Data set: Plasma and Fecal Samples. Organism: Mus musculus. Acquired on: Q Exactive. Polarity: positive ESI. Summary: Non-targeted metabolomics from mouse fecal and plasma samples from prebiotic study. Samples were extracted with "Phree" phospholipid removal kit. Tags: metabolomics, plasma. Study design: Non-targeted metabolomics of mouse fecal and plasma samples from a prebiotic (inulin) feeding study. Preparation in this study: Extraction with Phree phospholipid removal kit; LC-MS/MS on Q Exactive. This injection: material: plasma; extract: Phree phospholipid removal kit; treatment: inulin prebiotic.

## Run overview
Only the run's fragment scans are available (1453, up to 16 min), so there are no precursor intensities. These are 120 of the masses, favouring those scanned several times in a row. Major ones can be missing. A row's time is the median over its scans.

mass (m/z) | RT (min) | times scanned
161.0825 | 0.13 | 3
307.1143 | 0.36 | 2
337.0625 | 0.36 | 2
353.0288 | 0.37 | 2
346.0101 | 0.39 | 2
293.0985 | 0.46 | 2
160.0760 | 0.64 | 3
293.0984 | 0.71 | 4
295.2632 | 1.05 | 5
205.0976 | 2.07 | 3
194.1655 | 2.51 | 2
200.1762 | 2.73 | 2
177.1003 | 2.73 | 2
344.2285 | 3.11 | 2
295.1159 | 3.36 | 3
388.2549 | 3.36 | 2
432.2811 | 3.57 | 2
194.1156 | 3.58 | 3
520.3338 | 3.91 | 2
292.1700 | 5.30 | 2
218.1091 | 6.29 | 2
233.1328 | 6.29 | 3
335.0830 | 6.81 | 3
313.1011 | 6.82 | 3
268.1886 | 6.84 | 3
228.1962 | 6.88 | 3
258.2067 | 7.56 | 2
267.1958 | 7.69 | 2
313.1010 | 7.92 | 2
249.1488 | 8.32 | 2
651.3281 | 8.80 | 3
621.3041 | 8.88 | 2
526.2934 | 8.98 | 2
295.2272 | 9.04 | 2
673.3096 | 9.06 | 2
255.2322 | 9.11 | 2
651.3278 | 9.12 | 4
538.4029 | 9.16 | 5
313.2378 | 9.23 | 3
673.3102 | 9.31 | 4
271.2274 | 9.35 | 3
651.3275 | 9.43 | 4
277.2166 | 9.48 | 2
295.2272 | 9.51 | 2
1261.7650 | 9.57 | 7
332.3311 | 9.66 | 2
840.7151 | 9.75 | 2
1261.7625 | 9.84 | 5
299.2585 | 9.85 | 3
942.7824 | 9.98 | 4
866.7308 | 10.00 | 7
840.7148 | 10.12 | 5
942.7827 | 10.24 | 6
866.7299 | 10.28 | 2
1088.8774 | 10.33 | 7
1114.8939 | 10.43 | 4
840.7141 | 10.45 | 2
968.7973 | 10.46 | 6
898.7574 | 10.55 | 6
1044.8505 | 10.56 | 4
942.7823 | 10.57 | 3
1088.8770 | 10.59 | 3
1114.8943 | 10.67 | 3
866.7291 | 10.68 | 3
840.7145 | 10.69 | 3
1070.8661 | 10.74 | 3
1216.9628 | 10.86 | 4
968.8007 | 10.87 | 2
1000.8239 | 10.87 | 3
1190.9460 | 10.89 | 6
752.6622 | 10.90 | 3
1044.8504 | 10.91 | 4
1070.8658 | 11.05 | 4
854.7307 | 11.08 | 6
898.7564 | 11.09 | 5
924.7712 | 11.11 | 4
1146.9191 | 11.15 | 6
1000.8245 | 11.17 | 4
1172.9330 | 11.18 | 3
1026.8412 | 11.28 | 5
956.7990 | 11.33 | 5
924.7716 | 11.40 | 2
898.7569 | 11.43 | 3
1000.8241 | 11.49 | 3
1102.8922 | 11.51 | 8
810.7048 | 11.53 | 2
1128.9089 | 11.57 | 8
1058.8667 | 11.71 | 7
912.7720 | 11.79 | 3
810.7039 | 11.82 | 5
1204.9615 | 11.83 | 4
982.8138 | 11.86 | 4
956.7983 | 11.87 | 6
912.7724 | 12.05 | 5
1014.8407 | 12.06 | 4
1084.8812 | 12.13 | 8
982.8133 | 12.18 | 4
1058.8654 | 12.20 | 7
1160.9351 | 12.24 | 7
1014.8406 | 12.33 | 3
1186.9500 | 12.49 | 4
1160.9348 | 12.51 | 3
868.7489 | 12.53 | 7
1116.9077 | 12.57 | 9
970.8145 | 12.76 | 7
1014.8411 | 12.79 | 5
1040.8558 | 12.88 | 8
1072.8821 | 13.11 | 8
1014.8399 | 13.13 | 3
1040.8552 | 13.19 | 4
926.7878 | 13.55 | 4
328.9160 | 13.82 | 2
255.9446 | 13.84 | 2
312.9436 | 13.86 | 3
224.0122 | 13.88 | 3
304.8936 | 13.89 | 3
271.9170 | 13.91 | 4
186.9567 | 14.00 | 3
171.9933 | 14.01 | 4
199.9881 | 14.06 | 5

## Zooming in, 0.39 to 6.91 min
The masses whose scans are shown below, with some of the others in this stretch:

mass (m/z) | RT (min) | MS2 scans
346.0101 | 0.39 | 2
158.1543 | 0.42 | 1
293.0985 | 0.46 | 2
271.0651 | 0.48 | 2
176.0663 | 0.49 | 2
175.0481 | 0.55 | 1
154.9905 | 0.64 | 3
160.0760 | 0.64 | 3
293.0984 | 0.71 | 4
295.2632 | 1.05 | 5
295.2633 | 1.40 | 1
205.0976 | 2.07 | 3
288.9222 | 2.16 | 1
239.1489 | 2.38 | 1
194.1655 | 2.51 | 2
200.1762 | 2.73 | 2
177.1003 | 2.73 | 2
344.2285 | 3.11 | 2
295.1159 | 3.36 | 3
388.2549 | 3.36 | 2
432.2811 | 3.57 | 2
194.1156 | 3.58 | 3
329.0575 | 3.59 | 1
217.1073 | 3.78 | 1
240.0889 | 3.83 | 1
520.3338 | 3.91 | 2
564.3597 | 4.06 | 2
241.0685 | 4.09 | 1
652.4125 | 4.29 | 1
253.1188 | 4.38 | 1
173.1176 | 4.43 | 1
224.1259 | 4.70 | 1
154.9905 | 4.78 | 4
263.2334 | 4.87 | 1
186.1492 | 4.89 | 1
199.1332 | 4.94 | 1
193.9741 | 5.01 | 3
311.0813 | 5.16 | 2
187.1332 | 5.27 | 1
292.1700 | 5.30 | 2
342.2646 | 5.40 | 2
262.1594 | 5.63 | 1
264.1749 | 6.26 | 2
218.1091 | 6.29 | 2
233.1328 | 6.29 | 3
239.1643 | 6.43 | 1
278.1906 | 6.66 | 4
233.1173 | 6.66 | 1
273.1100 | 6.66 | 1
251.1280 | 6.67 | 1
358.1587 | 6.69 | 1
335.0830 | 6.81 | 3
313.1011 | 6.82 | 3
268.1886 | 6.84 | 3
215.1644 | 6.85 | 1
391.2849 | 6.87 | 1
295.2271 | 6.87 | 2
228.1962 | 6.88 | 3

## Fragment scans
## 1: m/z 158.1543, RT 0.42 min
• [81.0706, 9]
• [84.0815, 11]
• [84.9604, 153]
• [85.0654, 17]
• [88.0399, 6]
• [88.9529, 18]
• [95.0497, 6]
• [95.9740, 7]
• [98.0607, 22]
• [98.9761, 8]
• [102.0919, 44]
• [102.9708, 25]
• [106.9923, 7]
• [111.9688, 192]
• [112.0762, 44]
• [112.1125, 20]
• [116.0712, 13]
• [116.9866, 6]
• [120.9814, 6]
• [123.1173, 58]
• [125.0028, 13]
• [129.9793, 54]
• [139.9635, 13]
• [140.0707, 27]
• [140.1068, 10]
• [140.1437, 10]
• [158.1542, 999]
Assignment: Tentative composition C9H20NO+. The call may need more than this one scan.

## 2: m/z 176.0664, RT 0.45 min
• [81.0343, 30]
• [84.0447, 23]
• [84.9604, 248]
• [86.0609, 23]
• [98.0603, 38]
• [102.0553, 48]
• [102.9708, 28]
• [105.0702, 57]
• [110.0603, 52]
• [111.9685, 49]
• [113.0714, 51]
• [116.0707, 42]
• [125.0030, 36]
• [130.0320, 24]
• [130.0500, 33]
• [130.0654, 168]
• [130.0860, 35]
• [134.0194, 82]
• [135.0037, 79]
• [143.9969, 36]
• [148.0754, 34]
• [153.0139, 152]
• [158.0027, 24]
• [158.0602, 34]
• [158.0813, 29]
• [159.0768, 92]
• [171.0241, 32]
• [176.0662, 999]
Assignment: Losses from the precursor: C3H6 to 134.0194. Fragments with one fitting formula: 130.0500 C5H8NO3+, 113.0714 C5H9N2O+, 110.0603 C6H8NO+, 105.0702 C8H9+, 102.0553 C4H8NO2+, 98.0603 C5H8NO+.

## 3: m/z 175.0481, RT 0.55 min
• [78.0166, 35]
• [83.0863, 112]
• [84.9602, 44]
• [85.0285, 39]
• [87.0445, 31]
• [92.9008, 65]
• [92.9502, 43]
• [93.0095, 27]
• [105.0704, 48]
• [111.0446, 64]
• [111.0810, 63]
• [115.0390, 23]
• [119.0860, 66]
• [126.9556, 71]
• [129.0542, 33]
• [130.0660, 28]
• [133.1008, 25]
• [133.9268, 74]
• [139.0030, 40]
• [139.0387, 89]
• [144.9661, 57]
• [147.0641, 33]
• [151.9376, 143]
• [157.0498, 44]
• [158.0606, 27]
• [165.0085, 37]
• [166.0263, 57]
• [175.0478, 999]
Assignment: The ion is C7H8N2NaO2+. Another ion of the same compound would help confirm this.

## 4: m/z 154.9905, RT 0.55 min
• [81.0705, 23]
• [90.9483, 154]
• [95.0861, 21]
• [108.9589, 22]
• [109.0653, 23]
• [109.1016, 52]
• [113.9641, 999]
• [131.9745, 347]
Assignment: Probably not a sample metabolite as such: iron adduct ion, FeC4H7N2O+. Estimated probability 0.92.

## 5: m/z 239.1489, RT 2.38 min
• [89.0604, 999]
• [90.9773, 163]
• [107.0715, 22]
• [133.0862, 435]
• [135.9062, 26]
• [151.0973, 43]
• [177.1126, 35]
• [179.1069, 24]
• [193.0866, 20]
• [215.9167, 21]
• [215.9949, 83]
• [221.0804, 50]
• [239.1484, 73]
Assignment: The ion is C10H23O6+. Possibly formed in the source. Estimated probability 1.00.
Assigned peaks:
- 89.0604 = C4H9O2+
- 133.0862 = C6H13O3+
- 151.0973 = C6H15O4+ loss of C4H8O2
- 239.1484 = C10H23O6+ precursor

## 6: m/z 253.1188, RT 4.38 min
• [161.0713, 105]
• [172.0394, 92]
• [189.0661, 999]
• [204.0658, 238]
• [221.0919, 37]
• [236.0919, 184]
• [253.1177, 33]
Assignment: The ion is C12H17N2O4+. Estimated probability 0.98.
Assigned peaks:
- 161.0713 = C9H9N2O+ loss of C3H8O3
- 172.0394 = C10H6NO2+
- 189.0661 = C10H9N2O2+
- 204.0658 = C11H10NO3+
- 236.0919 = C12H14NO4+ loss of NH3
- 253.1177 = C12H17N2O4+ precursor

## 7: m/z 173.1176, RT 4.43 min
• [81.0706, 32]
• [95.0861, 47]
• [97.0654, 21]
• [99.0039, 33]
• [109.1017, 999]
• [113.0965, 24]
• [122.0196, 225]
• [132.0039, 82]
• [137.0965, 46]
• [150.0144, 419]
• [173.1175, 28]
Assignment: Ion C9H17O3+, likely [M+H]+ of C9H16O3; structure open. Estimated probability 0.92.
Ranked candidates for C9H16O3 [M+H]+:
- 0.12 FA 9:1+1O, O=CCCCCCCCC(=O)O
- 0.09 8-oxo-nonanoic acid, CC(=O)CCCCCCC(=O)O
- 0.79 something else
Assigned peaks:
- 95.0861 = C7H11+ loss of C2H6O3
- 109.1017 = C8H13+ loss of CH2O2 + H2O
- 137.0965 = C9H13O+ loss of 2 H2O
- 173.1175 = C9H17O3+ precursor

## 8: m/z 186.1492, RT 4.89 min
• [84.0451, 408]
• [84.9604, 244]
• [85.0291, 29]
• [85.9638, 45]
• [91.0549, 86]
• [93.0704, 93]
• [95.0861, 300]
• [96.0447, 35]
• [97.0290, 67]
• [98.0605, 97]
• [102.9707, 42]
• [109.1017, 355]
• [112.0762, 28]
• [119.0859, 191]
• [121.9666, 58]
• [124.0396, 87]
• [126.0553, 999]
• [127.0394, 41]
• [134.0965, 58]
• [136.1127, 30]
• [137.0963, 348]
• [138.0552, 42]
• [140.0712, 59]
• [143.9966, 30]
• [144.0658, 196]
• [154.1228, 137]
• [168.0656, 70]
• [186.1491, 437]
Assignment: Tentative composition C10H20NO2+. Estimated probability 0.88.
Ranked candidates for C10H19NO2 [M+H]+:
- 0.39 methyl 2-[1-(aminomethyl)cyclohexyl]acetate, COC(=O)CC1(CN)CCCCC1
- 0.19 Atagabalin, CC1CC(CN)(CC(=O)O)CC1C
- 0.42 something else
Assigned peaks:
- 84.0451 = C4H6NO+
- 91.0549 = C7H7+
- 93.0704 = C7H9+
- 95.0861 = C7H11+ loss of C3H9NO2
- 97.0290 = C5H5O2+
- 98.0605 = C5H8NO+ loss of C5H12O
- 109.1017 = C8H13+ loss of C2H7NO2
- 119.0859 = C9H11+
- 134.0965 = C9H12N+
- 137.0963 = C9H13O+
- 154.1228 = C9H16NO+ loss of CH4O
- 186.1491 = C10H20NO2+ precursor

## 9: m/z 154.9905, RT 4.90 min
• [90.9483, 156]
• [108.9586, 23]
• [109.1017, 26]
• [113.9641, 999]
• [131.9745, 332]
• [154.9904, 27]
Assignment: Likely inorganic or metal-containing ion. Estimated probability 0.80.

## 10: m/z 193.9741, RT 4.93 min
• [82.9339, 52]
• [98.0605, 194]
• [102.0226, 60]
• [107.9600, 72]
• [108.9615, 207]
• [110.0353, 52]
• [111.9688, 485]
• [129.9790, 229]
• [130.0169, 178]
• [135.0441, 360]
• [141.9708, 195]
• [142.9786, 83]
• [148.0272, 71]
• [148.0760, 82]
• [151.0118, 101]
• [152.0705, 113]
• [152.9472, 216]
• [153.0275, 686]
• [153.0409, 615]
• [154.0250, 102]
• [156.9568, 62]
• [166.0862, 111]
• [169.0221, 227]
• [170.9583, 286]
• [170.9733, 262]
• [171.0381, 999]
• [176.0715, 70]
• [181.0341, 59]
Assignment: Unknown.

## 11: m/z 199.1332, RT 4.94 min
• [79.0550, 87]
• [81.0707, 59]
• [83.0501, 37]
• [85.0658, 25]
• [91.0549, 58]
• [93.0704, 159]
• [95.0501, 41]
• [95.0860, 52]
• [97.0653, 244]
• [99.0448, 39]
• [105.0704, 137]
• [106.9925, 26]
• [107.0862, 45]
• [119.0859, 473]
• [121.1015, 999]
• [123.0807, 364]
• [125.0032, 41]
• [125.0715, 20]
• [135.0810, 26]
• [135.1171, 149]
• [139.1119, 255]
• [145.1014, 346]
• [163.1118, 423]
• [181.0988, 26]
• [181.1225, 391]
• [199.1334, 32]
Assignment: Ion C11H19O3+, likely [M+H]+ of C11H18O3; structure open. Estimated probability 0.89.
Assigned peaks:
- 79.0550 = C6H7+
- 81.0707 = C6H9+
- 91.0549 = C7H7+
- 93.0704 = C7H9+
- 95.0501 = C6H7O+
- 95.0860 = C7H11+
- 97.0653 = C6H9O+
- 105.0704 = C8H9+
- 107.0862 = C8H11+ loss of C3H8O3
- 119.0859 = C9H11+
- 121.1015 = C9H13+ loss of C2H6O3
- 123.0807 = C8H11O+ loss of C3H8O2
- 135.1171 = C10H15+ loss of CH2O2 + H2O
- 139.1119 = C9H15O+ loss of C2H4O2
- 145.1014 = C11H13+ loss of 3 H2O
- 163.1118 = C11H15O+ loss of 2 H2O
- 181.1225 = C11H17O2+ loss of H2O
- 199.1334 = C11H19O3+ precursor

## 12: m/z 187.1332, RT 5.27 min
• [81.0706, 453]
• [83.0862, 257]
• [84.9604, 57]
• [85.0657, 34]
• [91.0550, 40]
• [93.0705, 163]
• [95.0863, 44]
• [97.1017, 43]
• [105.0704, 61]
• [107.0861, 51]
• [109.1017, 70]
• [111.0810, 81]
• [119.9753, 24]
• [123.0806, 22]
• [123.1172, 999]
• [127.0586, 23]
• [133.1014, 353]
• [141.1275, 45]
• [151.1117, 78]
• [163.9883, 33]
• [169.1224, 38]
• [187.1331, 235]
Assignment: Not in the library, but it fragments like 3-hydroxy-8-undecenoic acid (CCC=CCCCCC(O)CC(=O)O) offset by -14.0157 = -CH2. Formula C10H18O3, [M+H]+. The formula is firmer than the structure.
Assigned peaks:
- 81.0706 = C6H9+
- 83.0862 = C6H11+
- 85.0657 = C5H9O+
- 91.0550 = C7H7+
- 93.0705 = C7H9+
- 95.0863 = C7H11+ loss of C3H8O3
- 97.1017 = C7H13+ loss of C3H6O3
- 105.0704 = C8H9+
- 107.0861 = C8H11+
- 109.1017 = C8H13+ loss of C2H6O3
- 123.0806 = C8H11O+
- 123.1172 = C9H15+ loss of CH2O2 + H2O
- 133.1014 = C10H13+ loss of 3 H2O
- 141.1275 = C9H17O+ loss of CH2O2
- 151.1117 = C10H15O+ loss of 2 H2O
- 169.1224 = C10H17O2+ loss of H2O
- 187.1331 = C10H19O3+ precursor

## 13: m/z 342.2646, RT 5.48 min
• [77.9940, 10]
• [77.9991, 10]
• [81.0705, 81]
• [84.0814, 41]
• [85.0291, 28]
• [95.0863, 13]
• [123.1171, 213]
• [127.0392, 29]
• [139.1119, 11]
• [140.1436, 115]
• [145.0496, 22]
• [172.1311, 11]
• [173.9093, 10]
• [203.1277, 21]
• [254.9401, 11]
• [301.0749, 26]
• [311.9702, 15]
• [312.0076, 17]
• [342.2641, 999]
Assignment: Formula only (level 4): ion C19H36NO4+; adduct uncertain.
Assigned peaks:
- 81.0705 = C6H9+
- 84.0814 = C5H10N+
- 85.0291 = C4H5O2+
- 95.0863 = C7H11+
- 123.1171 = C9H15+
- 127.0392 = C6H7O3+
- 139.1119 = C9H15O+
- 140.1436 = C9H18N+
- 145.0496 = C6H9O4+
- 203.1277 = C10H19O4+
- 342.2641 = C19H36NO4+ precursor

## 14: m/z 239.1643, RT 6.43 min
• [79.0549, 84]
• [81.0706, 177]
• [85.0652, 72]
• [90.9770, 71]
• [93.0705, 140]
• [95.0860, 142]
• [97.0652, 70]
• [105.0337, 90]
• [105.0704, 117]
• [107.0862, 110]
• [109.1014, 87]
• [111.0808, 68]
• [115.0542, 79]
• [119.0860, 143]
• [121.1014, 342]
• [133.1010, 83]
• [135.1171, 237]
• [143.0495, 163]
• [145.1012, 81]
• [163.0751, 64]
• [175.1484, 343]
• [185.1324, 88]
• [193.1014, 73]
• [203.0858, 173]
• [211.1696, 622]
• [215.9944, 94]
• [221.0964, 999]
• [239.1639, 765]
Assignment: The ion is C14H23O3+. Estimated probability 0.99.
Assigned peaks:
- 79.0549 = C6H7+
- 81.0706 = C6H9+
- 85.0652 = C5H9O+
- 93.0705 = C7H9+
- 95.0860 = C7H11+
- 97.0652 = C6H9O+
- 105.0337 = C7H5O+
- 105.0704 = C8H9+
- 107.0862 = C8H11+
- 109.1014 = C8H13+
- 111.0808 = C7H11O+
- 115.0542 = C9H7+
- 119.0860 = C9H11+
- 121.1014 = C9H13+
- 133.1010 = C10H13+
- 135.1171 = C10H15+
- 145.1012 = C11H13+
- 175.1484 = C13H19+ loss of CH2O2 + H2O
- 185.1324 = C14H17+ loss of 3 H2O
- 211.1696 = C13H23O2+ loss of CO
- 239.1639 = C14H23O3+ precursor

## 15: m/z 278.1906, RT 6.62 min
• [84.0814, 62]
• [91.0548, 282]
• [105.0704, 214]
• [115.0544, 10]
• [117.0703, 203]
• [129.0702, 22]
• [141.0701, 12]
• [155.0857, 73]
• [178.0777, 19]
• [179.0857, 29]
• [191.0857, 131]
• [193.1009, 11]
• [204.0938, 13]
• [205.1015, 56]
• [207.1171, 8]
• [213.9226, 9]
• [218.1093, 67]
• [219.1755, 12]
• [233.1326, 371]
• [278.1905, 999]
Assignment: Neutral formula C20H23N ([M+H]+); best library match Amitriptyline, SMILES CN(C)CCC=C1c2ccccc2CCc2ccccc21. Class: Benzenoids / Dibenzocycloheptenes.
Assigned peaks:
- 84.0814 = C5H10N+
- 91.0548 = C7H7+ benzyl/tropylium
- 105.0704 = C8H9+
- 115.0544 = C9H7+
- 117.0703 = C9H9+
- 129.0702 = C10H9+
- 141.0701 = C11H9+
- 155.0857 = C12H11+
- 179.0857 = C14H11+ loss of C6H13N
- 191.0857 = C15H11+ loss of C5H13N
- 193.1009 = C15H13+ loss of C5H11N
- 205.1015 = C16H13+ loss of C4H11N
- 207.1171 = C16H15+ loss of C4H9N
- 218.1093 = C17H14+•
- 233.1326 = C18H17+ loss of C2H7N
- 278.1905 = C20H24N+ precursor

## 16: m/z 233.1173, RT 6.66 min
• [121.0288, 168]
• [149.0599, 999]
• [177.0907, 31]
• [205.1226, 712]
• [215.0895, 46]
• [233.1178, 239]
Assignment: The ion is C14H17O3+. Estimated probability 1.00. Likely class: Organooxygen compounds.
Assigned peaks:
- 121.0288 = C7H5O2+
- 149.0599 = C9H9O2+ loss of C5H8O
- 205.1226 = C13H17O2+ loss of CO
- 233.1178 = C14H17O3+ precursor

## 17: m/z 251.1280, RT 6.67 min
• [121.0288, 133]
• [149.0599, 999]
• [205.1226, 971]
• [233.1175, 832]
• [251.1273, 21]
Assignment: Ion C14H19O4+, likely [M+H]+ of C14H18O4; structure open. Estimated probability 1.00. Likely class: Organooxygen compounds.
Ranked candidates for C14H18O4 [M+H]+:
- 0.22 5-(4-ethoxyphenyl)-3-methyl-5-oxopentanoic acid, CCOc1ccc(C(=O)CC(C)CC(=O)O)cc1
- 0.17 6-(4-ethoxyphenyl)-6-oxohexanoic acid, CCOc1ccc(C(=O)CCCCC(=O)O)cc1
- 0.61 something else
Assigned peaks:
- 121.0288 = C7H5O2+
- 149.0599 = C9H9O2+
- 205.1226 = C13H17O2+ loss of CH2O2
- 233.1175 = C14H17O3+ loss of H2O
- 251.1273 = C14H19O4+ precursor

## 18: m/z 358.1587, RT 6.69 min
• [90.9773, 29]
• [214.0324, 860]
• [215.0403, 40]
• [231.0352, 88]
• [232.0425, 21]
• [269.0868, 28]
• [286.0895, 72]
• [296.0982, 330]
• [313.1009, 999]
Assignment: Formula only (level 4): C19H23N3O2S, [M+H]+.
Assigned peaks:
- 214.0324 = C12H8NOS+
- 286.0895 = C16H16NO2S+ loss of C3H8N2
- 296.0982 = C17H16N2OS+•
- 313.1009 = C17H17N2O2S+ loss of C2H7N

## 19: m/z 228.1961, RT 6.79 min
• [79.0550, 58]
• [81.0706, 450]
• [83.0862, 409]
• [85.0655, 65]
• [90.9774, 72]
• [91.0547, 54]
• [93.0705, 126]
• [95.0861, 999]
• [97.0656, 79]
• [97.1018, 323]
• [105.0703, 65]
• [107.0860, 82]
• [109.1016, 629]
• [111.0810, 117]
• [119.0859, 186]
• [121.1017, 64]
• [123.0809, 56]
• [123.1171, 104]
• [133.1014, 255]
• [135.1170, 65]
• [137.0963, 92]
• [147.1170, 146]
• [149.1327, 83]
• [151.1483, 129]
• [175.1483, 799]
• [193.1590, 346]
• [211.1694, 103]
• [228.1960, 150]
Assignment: The ion is C13H26NO2+. Estimated probability 1.00. Likely class: Fatty Acyls.
Assigned peaks:
- 79.0550 = C6H7+
- 81.0706 = C6H9+
- 83.0862 = C6H11+
- 85.0655 = C5H9O+
- 91.0547 = C7H7+
- 93.0705 = C7H9+
- 95.0861 = C7H11+
- 97.0656 = C6H9O+
- 97.1018 = C7H13+
- 105.0703 = C8H9+
- 107.0860 = C8H11+
- 109.1016 = C8H13+
- 111.0810 = C7H11O+
- 119.0859 = C9H11+
- 121.1017 = C9H13+
- 123.0809 = C8H11O+
- 123.1171 = C9H15+
- 133.1014 = C10H13+
- 135.1170 = C10H15+
- 147.1170 = C11H15+
- 149.1327 = C11H17+
- 151.1483 = C11H19+ loss of C2H7NO2
- 175.1483 = C13H19+ loss of 2 H2O + NH3
- 193.1590 = C13H21O+ loss of H2O + NH3
- 211.1694 = C13H23O2+ loss of NH3
- 228.1960 = C13H26NO2+ precursor

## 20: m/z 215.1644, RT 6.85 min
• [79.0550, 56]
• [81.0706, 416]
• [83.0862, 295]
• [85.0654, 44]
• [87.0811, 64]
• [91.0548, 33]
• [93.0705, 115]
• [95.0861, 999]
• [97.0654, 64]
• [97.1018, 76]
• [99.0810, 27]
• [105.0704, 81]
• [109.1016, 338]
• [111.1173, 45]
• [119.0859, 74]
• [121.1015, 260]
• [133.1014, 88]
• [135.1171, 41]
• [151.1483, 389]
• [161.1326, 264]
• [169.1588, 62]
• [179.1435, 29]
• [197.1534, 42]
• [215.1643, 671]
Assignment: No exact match. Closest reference: 3-Hydroxydecanoic acid, CCCCCCCC(O)CC(=O)O ([M+H]+ 189.1485), shifted by +26.0157 (+C2H2). Ion C12H23O3+, neutral C12H22O3. The scaffold is a hypothesis.
Assigned peaks:
- 79.0550 = C6H7+
- 81.0706 = C6H9+
- 83.0862 = C6H11+
- 85.0654 = C5H9O+
- 87.0811 = C5H11O+
- 91.0548 = C7H7+
- 93.0705 = C7H9+
- 95.0861 = C7H11+
- 97.0654 = C6H9O+
- 97.1018 = C7H13+
- 99.0810 = C6H11O+
- 105.0704 = C8H9+
- 109.1016 = C8H13+
- 111.1173 = C8H15+
- 119.0859 = C9H11+
- 121.1015 = C9H13+
- 133.1014 = C10H13+
- 135.1171 = C10H15+
- 161.1326 = C12H17+ loss of 3 H2O
- 179.1435 = C12H19O+ loss of 2 H2O
- 215.1643 = C12H23O3+ precursor

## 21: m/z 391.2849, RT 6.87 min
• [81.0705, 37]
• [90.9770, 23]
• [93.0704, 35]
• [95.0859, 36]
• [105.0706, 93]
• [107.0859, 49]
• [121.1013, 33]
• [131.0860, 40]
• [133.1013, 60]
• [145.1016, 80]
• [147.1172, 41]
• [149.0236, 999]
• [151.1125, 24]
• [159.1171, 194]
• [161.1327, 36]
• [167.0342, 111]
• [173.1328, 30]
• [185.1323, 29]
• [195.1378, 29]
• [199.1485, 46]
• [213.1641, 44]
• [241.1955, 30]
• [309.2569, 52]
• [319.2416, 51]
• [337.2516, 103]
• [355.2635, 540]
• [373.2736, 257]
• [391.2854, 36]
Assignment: The ion is C24H39O4+. Estimated probability 1.00.
Assigned peaks:
- 105.0706 = C8H9+
- 107.0859 = C8H11+
- 133.1013 = C10H13+
- 145.1016 = C11H13+
- 147.1172 = C11H15+
- 149.0236 = C8H5O3+
- 159.1171 = C12H15+
- 167.0342 = C8H7O4+
- 199.1485 = C15H19+
- 213.1641 = C16H21+
- 319.2416 = C24H31+
- 355.2635 = C24H35O2+ loss of 2 H2O
- 373.2736 = C24H37O3+ loss of H2O
- 391.2854 = C24H39O4+ precursor

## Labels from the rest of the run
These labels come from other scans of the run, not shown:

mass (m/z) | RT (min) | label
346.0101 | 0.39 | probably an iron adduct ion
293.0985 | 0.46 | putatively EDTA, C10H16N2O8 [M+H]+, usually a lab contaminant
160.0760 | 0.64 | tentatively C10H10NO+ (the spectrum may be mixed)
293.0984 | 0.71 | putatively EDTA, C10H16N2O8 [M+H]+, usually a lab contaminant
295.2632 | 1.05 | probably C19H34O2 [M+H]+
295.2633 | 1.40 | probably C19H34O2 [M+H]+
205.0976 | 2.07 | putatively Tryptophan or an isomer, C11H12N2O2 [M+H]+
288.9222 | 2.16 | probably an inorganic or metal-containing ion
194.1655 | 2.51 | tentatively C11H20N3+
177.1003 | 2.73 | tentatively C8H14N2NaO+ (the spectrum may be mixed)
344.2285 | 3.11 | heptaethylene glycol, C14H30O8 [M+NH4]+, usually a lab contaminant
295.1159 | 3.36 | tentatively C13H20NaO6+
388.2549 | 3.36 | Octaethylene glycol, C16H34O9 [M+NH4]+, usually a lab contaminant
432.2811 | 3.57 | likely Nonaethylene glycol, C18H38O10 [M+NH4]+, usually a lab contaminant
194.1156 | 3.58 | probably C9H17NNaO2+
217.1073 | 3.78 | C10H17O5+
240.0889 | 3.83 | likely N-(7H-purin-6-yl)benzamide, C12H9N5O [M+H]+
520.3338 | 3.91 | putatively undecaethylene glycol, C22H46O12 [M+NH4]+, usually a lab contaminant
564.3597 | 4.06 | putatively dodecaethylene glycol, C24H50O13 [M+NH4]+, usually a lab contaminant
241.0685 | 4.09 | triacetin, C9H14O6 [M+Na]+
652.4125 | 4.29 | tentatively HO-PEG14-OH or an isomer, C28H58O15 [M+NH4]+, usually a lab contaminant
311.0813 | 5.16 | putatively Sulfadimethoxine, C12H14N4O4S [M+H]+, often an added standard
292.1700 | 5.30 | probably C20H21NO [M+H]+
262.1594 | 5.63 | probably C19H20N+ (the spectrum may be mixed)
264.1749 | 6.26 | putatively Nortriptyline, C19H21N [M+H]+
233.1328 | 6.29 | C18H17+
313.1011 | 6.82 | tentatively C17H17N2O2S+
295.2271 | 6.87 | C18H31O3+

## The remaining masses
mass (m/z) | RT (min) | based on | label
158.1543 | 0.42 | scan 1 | tentatively C9H20NO+
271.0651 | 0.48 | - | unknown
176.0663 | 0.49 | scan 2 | unknown
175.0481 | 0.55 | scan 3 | probably C7H8N2NaO2+
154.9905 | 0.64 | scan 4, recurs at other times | probably an iron adduct ion (perhaps background, or a peak's tail)
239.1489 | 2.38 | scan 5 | C10H23O6+
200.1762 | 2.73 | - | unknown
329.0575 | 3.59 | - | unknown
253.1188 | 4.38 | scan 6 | C12H17N2O4+
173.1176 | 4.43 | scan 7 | probably C9H16O3 [M+H]+
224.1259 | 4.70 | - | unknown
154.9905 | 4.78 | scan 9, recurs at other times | probably an inorganic or metal-containing ion (perhaps background, or a peak's tail)
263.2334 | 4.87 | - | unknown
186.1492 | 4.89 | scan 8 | tentatively C10H20NO2+
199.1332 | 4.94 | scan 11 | probably C11H18O3 [M+H]+
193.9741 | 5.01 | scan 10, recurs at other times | unknown (perhaps background, or a peak's tail)
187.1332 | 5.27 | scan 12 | probably C10H18O3 [M+H]+
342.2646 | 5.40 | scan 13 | C19H36NO4+
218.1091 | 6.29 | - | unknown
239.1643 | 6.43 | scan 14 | C14H23O3+
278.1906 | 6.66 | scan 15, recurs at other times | putatively Amitriptyline, C20H23N [M+H]+ (perhaps background, or a peak's tail)
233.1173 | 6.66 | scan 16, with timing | probably [M+H-H2O]+ of the molecule that gives 251.1280 (C14H18O4)
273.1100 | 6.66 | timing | probably [M+Na]+ of the molecule that gives 251.1280 (C14H18O4)
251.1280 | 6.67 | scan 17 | probably C14H18O4 [M+H]+
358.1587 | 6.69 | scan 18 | probably C19H23N3O2S [M+H]+
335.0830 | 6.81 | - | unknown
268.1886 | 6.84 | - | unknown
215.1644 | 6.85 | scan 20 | probably C12H22O3 [M+H]+
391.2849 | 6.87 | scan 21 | C24H39O4+
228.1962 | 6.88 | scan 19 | C13H26NO2+

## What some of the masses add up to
- At 6.67 min, 3 masses probably come from one molecule, C14H18O4: 251.1280 [M+H]+, 273.1100 [M+Na]+ and 233.1173 [M+H-H2O]+.